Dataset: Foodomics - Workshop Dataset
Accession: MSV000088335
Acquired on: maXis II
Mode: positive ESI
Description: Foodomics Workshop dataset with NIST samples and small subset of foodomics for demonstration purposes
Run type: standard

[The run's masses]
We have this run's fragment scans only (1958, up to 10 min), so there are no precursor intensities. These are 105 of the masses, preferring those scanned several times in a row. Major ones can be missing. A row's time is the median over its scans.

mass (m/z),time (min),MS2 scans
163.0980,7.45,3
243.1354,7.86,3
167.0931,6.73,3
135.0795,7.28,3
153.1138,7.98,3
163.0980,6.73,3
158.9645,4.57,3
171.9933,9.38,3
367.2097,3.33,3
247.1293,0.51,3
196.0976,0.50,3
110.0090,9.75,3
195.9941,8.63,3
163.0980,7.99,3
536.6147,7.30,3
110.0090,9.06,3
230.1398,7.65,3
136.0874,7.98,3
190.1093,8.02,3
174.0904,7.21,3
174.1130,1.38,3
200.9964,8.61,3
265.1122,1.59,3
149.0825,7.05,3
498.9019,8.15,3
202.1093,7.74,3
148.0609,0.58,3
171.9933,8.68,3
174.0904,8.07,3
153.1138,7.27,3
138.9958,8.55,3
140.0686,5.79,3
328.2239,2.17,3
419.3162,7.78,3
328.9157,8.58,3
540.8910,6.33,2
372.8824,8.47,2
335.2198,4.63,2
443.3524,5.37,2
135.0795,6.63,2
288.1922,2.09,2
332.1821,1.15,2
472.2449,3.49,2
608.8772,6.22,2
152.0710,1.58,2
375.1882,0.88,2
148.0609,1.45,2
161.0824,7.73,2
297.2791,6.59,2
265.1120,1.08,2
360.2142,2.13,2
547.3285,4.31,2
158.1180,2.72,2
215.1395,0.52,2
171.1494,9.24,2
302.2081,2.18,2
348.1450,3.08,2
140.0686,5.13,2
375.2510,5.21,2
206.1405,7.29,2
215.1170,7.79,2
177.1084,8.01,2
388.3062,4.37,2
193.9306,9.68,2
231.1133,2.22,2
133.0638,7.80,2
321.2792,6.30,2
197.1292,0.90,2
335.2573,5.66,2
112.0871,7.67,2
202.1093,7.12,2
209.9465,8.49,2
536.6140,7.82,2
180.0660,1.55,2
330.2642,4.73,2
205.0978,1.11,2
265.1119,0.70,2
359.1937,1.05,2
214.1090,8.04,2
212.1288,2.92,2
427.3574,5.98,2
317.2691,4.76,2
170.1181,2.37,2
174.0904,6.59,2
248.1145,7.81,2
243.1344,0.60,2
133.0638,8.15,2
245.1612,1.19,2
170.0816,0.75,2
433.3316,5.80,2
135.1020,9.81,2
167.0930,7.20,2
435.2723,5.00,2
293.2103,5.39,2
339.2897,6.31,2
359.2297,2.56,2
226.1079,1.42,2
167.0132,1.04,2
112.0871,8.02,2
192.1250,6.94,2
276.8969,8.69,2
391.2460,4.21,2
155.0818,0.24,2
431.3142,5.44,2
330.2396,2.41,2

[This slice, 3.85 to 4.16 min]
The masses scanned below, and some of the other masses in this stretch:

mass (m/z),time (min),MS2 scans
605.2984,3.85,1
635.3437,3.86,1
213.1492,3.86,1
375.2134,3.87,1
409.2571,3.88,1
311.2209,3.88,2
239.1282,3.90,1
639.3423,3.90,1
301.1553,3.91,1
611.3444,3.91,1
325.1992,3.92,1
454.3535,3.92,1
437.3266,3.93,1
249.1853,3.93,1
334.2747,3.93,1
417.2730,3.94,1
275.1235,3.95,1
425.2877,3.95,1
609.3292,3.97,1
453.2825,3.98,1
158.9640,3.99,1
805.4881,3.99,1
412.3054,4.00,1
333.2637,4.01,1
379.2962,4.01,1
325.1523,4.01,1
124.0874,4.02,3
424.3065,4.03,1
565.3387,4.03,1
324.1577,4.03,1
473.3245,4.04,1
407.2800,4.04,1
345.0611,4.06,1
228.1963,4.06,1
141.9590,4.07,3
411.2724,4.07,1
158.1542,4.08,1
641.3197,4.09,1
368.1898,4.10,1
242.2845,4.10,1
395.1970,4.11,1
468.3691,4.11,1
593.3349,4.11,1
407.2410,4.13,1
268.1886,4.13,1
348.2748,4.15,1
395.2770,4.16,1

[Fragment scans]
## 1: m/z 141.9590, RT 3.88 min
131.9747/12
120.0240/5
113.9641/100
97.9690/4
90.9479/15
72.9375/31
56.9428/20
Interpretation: Likely inorganic or metal-containing ion.

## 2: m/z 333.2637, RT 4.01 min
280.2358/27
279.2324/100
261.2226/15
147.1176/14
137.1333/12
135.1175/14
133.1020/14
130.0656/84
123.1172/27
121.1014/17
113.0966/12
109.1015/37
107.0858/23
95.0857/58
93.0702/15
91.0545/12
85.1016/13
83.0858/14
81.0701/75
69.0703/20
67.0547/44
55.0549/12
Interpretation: Ion C18H37O5+, likely [M+H]+ of C18H36O5; structure open.
Peak formulas, by exact mass:
- 55.0549 = C4H7+
- 67.0547 = C5H7+
- 69.0703 = C5H9+
- 81.0701 = C6H9+
- 83.0858 = C6H11+
- 85.1016 = C6H13+
- 91.0545 = C7H7+
- 93.0702 = C7H9+
- 95.0857 = C7H11+
- 107.0858 = C8H11+
- 109.1015 = C8H13+
- 113.0966 = C7H13O+
- 121.1014 = C9H13+
- 123.1172 = C9H15+
- 133.1020 = C10H13+
- 135.1175 = C10H15+
- 137.1333 = C10H17+
- 147.1176 = C11H15+
- 261.2226 = C18H29O+
- 279.2324 = C18H31O2+
Possible structures for C18H36O5 [M+H]+ (probability):
- CCCCCC(O)C(O)CC(O)CCCCCCCCC(=O)O (in silico) 5%
- 9,10,13-trihydroxystearic acid, CCCCCC(O)CCC(O)C(O)CCCCCCCC(=O)O 4%
- 9,12,13-trihydroxyoctadecanoic acid, CCCCCC(O)C(O)CCC(O)CCCCCCCC(=O)O (in silico) 3%
- not listed 88%

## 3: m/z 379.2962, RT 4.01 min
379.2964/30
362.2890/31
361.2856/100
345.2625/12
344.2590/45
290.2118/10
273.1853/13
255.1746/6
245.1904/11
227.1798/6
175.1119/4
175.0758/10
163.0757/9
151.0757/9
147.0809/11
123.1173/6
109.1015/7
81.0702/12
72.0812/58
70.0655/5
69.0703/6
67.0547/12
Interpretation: Ion C22H39N2O3+, likely [M+H]+ of C22H38N2O3; structure open.
Peak formulas, by exact mass:
- 67.0547 = C5H7+
- 69.0703 = C5H9+
- 70.0655 = C4H8N+
- 72.0812 = C4H10N+
- 81.0702 = C6H9+
- 109.1015 = C8H13+
- 123.1173 = C9H15+
- 147.0809 = C10H11O+
- 151.0757 = C9H11O2+
- 163.0757 = C10H11O2+
- 175.0758 = C11H11O2+
- 175.1119 = C12H15O+
- 245.1904 = C17H25O+
- 290.2118 = C18H28NO2+
- 344.2590 = C22H34NO2+
- 361.2856 = C22H37N2O2+
- 379.2964 = precursor

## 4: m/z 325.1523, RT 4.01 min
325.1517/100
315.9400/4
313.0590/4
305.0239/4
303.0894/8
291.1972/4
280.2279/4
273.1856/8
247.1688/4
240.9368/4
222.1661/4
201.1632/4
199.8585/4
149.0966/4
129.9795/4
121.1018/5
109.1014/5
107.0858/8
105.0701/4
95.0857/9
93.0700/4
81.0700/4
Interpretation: Composition C17H22N2NaO3+; not identified further. This ion alone may not settle the call.

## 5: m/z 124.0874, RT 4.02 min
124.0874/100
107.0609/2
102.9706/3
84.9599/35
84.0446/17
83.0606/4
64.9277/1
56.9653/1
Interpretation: Tentative composition C6H10N3+. The call may need more than this one scan.

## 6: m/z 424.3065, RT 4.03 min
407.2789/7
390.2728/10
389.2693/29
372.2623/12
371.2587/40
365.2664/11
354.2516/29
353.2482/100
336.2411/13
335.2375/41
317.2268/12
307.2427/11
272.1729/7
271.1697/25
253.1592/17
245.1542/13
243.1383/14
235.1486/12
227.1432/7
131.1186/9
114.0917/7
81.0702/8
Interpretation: Tentatively 7-Ketodeoxycholic acid, CC(CCC(=O)O)C1CCC2C3C(=O)CC4CC(O)CCC4(C)C3CC(O)C12C (C24H38O5, [M+NH4]+). Class: Steroids and steroid derivatives.
Peak formulas, by exact mass:
- 81.0702 = C6H9+
- 227.1432 = C16H19O+
- 307.2427 = C23H31+
- 335.2375 = C24H31O+
- 353.2482 = C24H33O2+
- 371.2587 = C24H35O3+
- 389.2693 = C24H37O4+
- 407.2789 = C24H39O5+
Possible structures for C24H38O5 [M+NH4]+ (probability):
- 7-Ketodeoxycholic acid, CC(CCC(=O)O)C1CCC2C3C(=O)CC4CC(O)CCC4(C)C3CC(O)C12C 65%
- not listed 35%

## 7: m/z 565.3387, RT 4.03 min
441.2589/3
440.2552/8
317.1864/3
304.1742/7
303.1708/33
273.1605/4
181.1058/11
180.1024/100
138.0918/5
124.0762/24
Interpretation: Fragments with one fitting formula: 124.0762 C7H10NO+. Tentative formulas, best first: C32H45N4O5+, score 0.13.

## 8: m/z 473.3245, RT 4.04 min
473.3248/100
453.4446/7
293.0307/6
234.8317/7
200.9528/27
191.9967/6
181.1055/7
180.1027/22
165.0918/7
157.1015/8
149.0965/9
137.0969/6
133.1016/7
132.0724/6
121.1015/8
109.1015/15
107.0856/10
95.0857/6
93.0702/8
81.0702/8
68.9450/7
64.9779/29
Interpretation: Composition C27H46NaO5+; not identified further. This ion alone may not settle the call.

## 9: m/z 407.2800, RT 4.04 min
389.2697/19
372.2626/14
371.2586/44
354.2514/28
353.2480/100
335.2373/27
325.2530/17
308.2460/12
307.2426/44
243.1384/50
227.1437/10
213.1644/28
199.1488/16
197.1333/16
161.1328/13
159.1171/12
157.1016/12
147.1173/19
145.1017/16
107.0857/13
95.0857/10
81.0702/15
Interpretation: Comes out with scan 6, and the two masses fit one molecule, C24H38O5, as [M+NH4]+ there and [M+H]+ here. From this scan alone: Putatively 3-alpha-7-beta-12-keto (C24H38O5, [M+H]+): CC(CCC(=O)O)C1CCC2C3C(O)CC4CC(O)CCC4(C)C3CC(=O)C12C.
Peak formulas, by exact mass:
- 81.0702 = C6H9+
- 95.0857 = C7H11+
- 107.0857 = C8H11+
- 145.1017 = C11H13+
- 147.1173 = C11H15+
- 157.1016 = C12H13+
- 159.1171 = C12H15+
- 161.1328 = C12H17+
- 197.1333 = C15H17+
- 199.1488 = C15H19+
- 213.1644 = C16H21+
- 307.2426 = C23H31+
- 325.2530 = C23H33O+
- 335.2373 = C24H31O+
- 353.2480 = C24H33O2+
- 371.2586 = C24H35O3+
- 389.2697 = C24H37O4+

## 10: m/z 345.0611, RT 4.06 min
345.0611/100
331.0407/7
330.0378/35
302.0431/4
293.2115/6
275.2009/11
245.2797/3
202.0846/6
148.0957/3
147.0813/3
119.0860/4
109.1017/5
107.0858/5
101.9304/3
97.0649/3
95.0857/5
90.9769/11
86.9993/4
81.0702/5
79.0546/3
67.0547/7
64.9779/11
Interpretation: Ion C17H13O8+, likely [M+H]+ of C17H12O8; structure open.

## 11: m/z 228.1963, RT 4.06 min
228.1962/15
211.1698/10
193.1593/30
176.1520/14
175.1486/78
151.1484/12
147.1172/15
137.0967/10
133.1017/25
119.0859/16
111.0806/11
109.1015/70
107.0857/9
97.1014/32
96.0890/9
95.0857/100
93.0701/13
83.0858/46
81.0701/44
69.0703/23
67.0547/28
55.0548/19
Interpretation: Composition C13H26NO2+; not identified further.
Peak formulas, by exact mass:
- 55.0548 = C4H7+
- 67.0547 = C5H7+
- 69.0703 = C5H9+
- 81.0701 = C6H9+
- 83.0858 = C6H11+
- 93.0701 = C7H9+
- 95.0857 = C7H11+
- 97.1014 = C7H13+
- 107.0857 = C8H11+
- 109.1015 = C8H13+
- 111.0806 = C7H11O+
- 119.0859 = C9H11+
- 133.1017 = C10H13+
- 147.1172 = C11H15+
- 151.1484 = C11H19+
- 175.1486 = C13H19+
- 193.1593 = C13H21O+
- 211.1698 = C13H23O2+
- 228.1962 = precursor

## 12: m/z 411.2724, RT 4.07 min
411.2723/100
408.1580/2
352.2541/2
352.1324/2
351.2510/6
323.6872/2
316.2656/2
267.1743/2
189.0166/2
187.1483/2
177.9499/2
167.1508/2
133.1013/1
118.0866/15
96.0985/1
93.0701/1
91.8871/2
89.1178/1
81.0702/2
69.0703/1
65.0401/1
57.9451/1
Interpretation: Precursor loses C2H4O2 to 351.2510. Fragments with one fitting formula: 133.1013 C10H13+, 118.0866 C5H12NO2+, 93.0701 C7H9+, 81.0702 C6H9+, 69.0703 C5H9+.

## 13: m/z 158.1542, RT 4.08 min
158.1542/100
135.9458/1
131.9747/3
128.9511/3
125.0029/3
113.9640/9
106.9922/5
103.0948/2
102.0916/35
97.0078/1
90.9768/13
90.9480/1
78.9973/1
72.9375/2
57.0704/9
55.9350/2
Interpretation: Ion C9H20NO+, likely [M+H]+ of C9H19NO; structure open.
Peak formulas, by exact mass:
- 57.0704 = C4H9+
- 102.0916 = C5H12NO+
- 158.1542 = precursor
Possible structures for C9H19NO [M+H]+ (probability):
- N-(2-methylpropyl)pentanamide, CCCCC(=O)NCC(C)C 11%
- 3-methyl-N-(2-methylpropyl)butanamide, CC(C)CNC(=O)CC(C)C 8%
- N,N-dibutylformamide, CCCCN(C=O)CCCC 4%
- not listed 77%

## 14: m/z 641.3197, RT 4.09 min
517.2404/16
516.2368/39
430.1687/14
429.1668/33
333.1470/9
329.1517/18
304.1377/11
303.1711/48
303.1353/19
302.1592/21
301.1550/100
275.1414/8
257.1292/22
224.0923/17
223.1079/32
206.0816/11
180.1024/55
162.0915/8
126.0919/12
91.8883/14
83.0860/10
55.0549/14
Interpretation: Fragments with one fitting formula: 126.0919 C7H12NO+, 83.0860 C6H11+, 55.0549 C4H7+.

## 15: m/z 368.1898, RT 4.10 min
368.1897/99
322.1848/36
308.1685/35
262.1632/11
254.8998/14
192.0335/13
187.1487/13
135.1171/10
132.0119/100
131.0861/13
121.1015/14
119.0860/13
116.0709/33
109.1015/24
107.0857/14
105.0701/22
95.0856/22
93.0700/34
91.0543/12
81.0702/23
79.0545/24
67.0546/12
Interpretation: Ion C19H30NO4S+, likely [M+H]+ of C19H29NO4S; structure open.
Peak formulas, by exact mass:
- 67.0546 = C5H7+
- 79.0545 = C6H7+
- 81.0702 = C6H9+
- 91.0543 = C7H7+
- 93.0700 = C7H9+
- 95.0856 = C7H11+
- 105.0701 = C8H9+
- 107.0857 = C8H11+
- 109.1015 = C8H13+
- 116.0709 = C5H10NO2+
- 119.0860 = C9H11+
- 121.1015 = C9H13+
- 131.0861 = C10H11+
- 132.0119 = C4H6NO2S+
- 135.1171 = C10H15+
- 187.1487 = C14H19+
- 192.0335 = C6H10NO4S+
- 262.1632 = C16H24NS+
- 308.1685 = C17H26NO2S+
- 322.1848 = C18H28NO2S+
- 368.1897 = precursor

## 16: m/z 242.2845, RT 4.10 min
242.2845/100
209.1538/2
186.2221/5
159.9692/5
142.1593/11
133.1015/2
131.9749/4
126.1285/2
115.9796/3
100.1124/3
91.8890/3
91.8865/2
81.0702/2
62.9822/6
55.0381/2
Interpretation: Tentatively Tetrabutylammonium, CCCC[N+](CCCC)(CCCC)CCCC (C16H36N, [M]+).

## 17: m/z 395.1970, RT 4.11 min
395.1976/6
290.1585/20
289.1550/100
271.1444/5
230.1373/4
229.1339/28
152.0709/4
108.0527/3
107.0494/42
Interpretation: Ion C23H27N2O4+, likely [M+H]+ of C23H26N2O4; structure open.
Peak formulas, by exact mass:
- 107.0494 = C7H7O+
- 152.0709 = C8H10NO2+
- 229.1339 = C14H17N2O+
- 271.1444 = C16H19N2O2+
- 289.1550 = C16H21N2O3+
- 395.1976 = precursor

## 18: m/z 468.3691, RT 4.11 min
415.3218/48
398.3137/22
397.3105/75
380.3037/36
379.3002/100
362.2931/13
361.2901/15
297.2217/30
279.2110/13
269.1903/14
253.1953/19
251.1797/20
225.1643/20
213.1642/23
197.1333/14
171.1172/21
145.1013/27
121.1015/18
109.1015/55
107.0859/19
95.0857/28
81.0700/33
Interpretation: Ion C27H50NO5+, likely [M+NH4]+ of C27H46O5; structure open. Class: Steroids and steroid derivatives.
Peak formulas, by exact mass:
- 81.0700 = C6H9+
- 95.0857 = C7H11+
- 107.0859 = C8H11+
- 109.1015 = C8H13+
- 121.1015 = C9H13+
- 145.1013 = C11H13+
- 171.1172 = C13H15+
- 197.1333 = C15H17+
- 213.1642 = C16H21+
- 225.1643 = C17H21+
- 251.1797 = C19H23+
- 253.1953 = C19H25+
- 379.3002 = C27H39O+
- 397.3105 = C27H41O2+
- 415.3218 = C27H43O3+

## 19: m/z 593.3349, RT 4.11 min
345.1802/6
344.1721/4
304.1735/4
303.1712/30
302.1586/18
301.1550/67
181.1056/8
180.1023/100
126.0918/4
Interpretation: Ion C33H45N4O6+, likely [M+H]+ of C33H44N4O6; structure open. Class: Tetrapyrroles and derivatives.
Peak formulas, by exact mass:
- 126.0918 = C7H12NO+
- 180.1023 = C10H14NO2+
- 301.1550 = C17H21N2O3+
- 303.1712 = C17H23N2O3+

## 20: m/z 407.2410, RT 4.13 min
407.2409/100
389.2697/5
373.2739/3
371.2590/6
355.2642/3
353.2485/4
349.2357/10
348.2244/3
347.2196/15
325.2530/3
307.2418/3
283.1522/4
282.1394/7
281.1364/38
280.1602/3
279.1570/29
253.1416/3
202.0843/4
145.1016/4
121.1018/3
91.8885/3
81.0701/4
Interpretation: Ion C21H36NaO6+, likely [M+Na]+ of C21H36O6; structure open.
Peak formulas, by exact mass:
- 81.0701 = C6H9+
- 121.1018 = C9H13+
- 145.1016 = C11H13+
- 253.1416 = C12H22NaO4+
- 279.1570 = C14H24NaO4+
- 281.1364 = C13H22NaO5+
- 283.1522 = C13H24NaO5+
- 347.2196 = C19H32NaO4+
- 349.2357 = C19H34NaO4+
- 407.2409 = precursor

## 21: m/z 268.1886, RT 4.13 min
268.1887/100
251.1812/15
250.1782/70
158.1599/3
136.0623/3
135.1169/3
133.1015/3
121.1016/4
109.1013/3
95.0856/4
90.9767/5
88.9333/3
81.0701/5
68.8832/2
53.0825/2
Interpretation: Precursor loses H2O to 250.1782. Tentative formulas, best first: C13H27NNaO3+, score 0.22.

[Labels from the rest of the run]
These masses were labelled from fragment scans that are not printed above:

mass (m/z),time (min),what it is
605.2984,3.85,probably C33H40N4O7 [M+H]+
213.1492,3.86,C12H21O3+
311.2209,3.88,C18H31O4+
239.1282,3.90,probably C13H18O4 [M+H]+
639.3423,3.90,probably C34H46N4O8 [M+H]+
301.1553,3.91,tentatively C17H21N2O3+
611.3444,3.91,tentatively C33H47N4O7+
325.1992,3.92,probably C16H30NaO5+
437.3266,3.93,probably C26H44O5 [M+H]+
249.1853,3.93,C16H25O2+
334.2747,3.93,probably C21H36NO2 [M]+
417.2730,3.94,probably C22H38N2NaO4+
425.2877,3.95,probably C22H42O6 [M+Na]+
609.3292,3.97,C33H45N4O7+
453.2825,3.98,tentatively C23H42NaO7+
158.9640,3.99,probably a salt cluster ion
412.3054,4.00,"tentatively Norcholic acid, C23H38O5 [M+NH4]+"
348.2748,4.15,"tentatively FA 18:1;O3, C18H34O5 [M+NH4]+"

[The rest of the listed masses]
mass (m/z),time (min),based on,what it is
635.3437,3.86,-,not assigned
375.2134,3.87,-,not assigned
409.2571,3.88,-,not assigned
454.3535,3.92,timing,probably [M+NH4]+ of the molecule that gives 437.3266 (C26H44O5)
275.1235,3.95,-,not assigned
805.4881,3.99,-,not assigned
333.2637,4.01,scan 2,probably C18H36O5 [M+H]+
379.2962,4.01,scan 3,probably C22H38N2O3 [M+H]+
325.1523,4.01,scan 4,probably C17H22N2NaO3+
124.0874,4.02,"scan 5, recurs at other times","tentatively C6H10N3+ (perhaps background, or a peak's tail)"
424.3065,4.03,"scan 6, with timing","tentatively 7-Ketodeoxycholic acid, C24H38O5 [M+NH4]+, though it may just be [M+NH4]+ of the molecule that gives 407.2800 (putatively 3-alpha-7-beta-12-keto)"
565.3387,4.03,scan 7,not assigned
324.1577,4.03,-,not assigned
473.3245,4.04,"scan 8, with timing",probably [M+Na]+ of the molecule that gives 468.3691 (C27H46O5)
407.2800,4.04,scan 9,"putatively 3-alpha-7-beta-12-keto, C24H38O5 [M+H]+"
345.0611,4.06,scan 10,probably C17H12O8 [M+H]+
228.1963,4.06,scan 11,C13H26NO2+
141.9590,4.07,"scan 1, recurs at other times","probably an inorganic or metal-containing ion (perhaps background, or a peak's tail)"
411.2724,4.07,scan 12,not assigned
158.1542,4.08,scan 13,probably C9H19NO [M+H]+
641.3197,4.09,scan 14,not assigned
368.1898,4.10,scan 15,probably C19H29NO4S [M+H]+
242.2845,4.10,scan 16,"tentatively Tetrabutylammonium, C16H36N [M]+, usually a lab contaminant"
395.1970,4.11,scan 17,probably C23H26N2O4 [M+H]+
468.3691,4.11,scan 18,probably C27H46O5 [M+NH4]+
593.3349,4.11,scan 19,probably C33H44N4O6 [M+H]+
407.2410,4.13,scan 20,probably C21H36O6 [M+Na]+
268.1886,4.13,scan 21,not assigned
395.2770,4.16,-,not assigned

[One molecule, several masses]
- At 3.93 min, 2 masses probably come from one molecule, C26H44O5: 437.3266 [M+H]+ and 454.3535 [M+NH4]+.
- At 4.11 min, 2 masses probably come from one molecule, C27H46O5: 468.3691 [M+NH4]+ and 473.3245 [M+Na]+.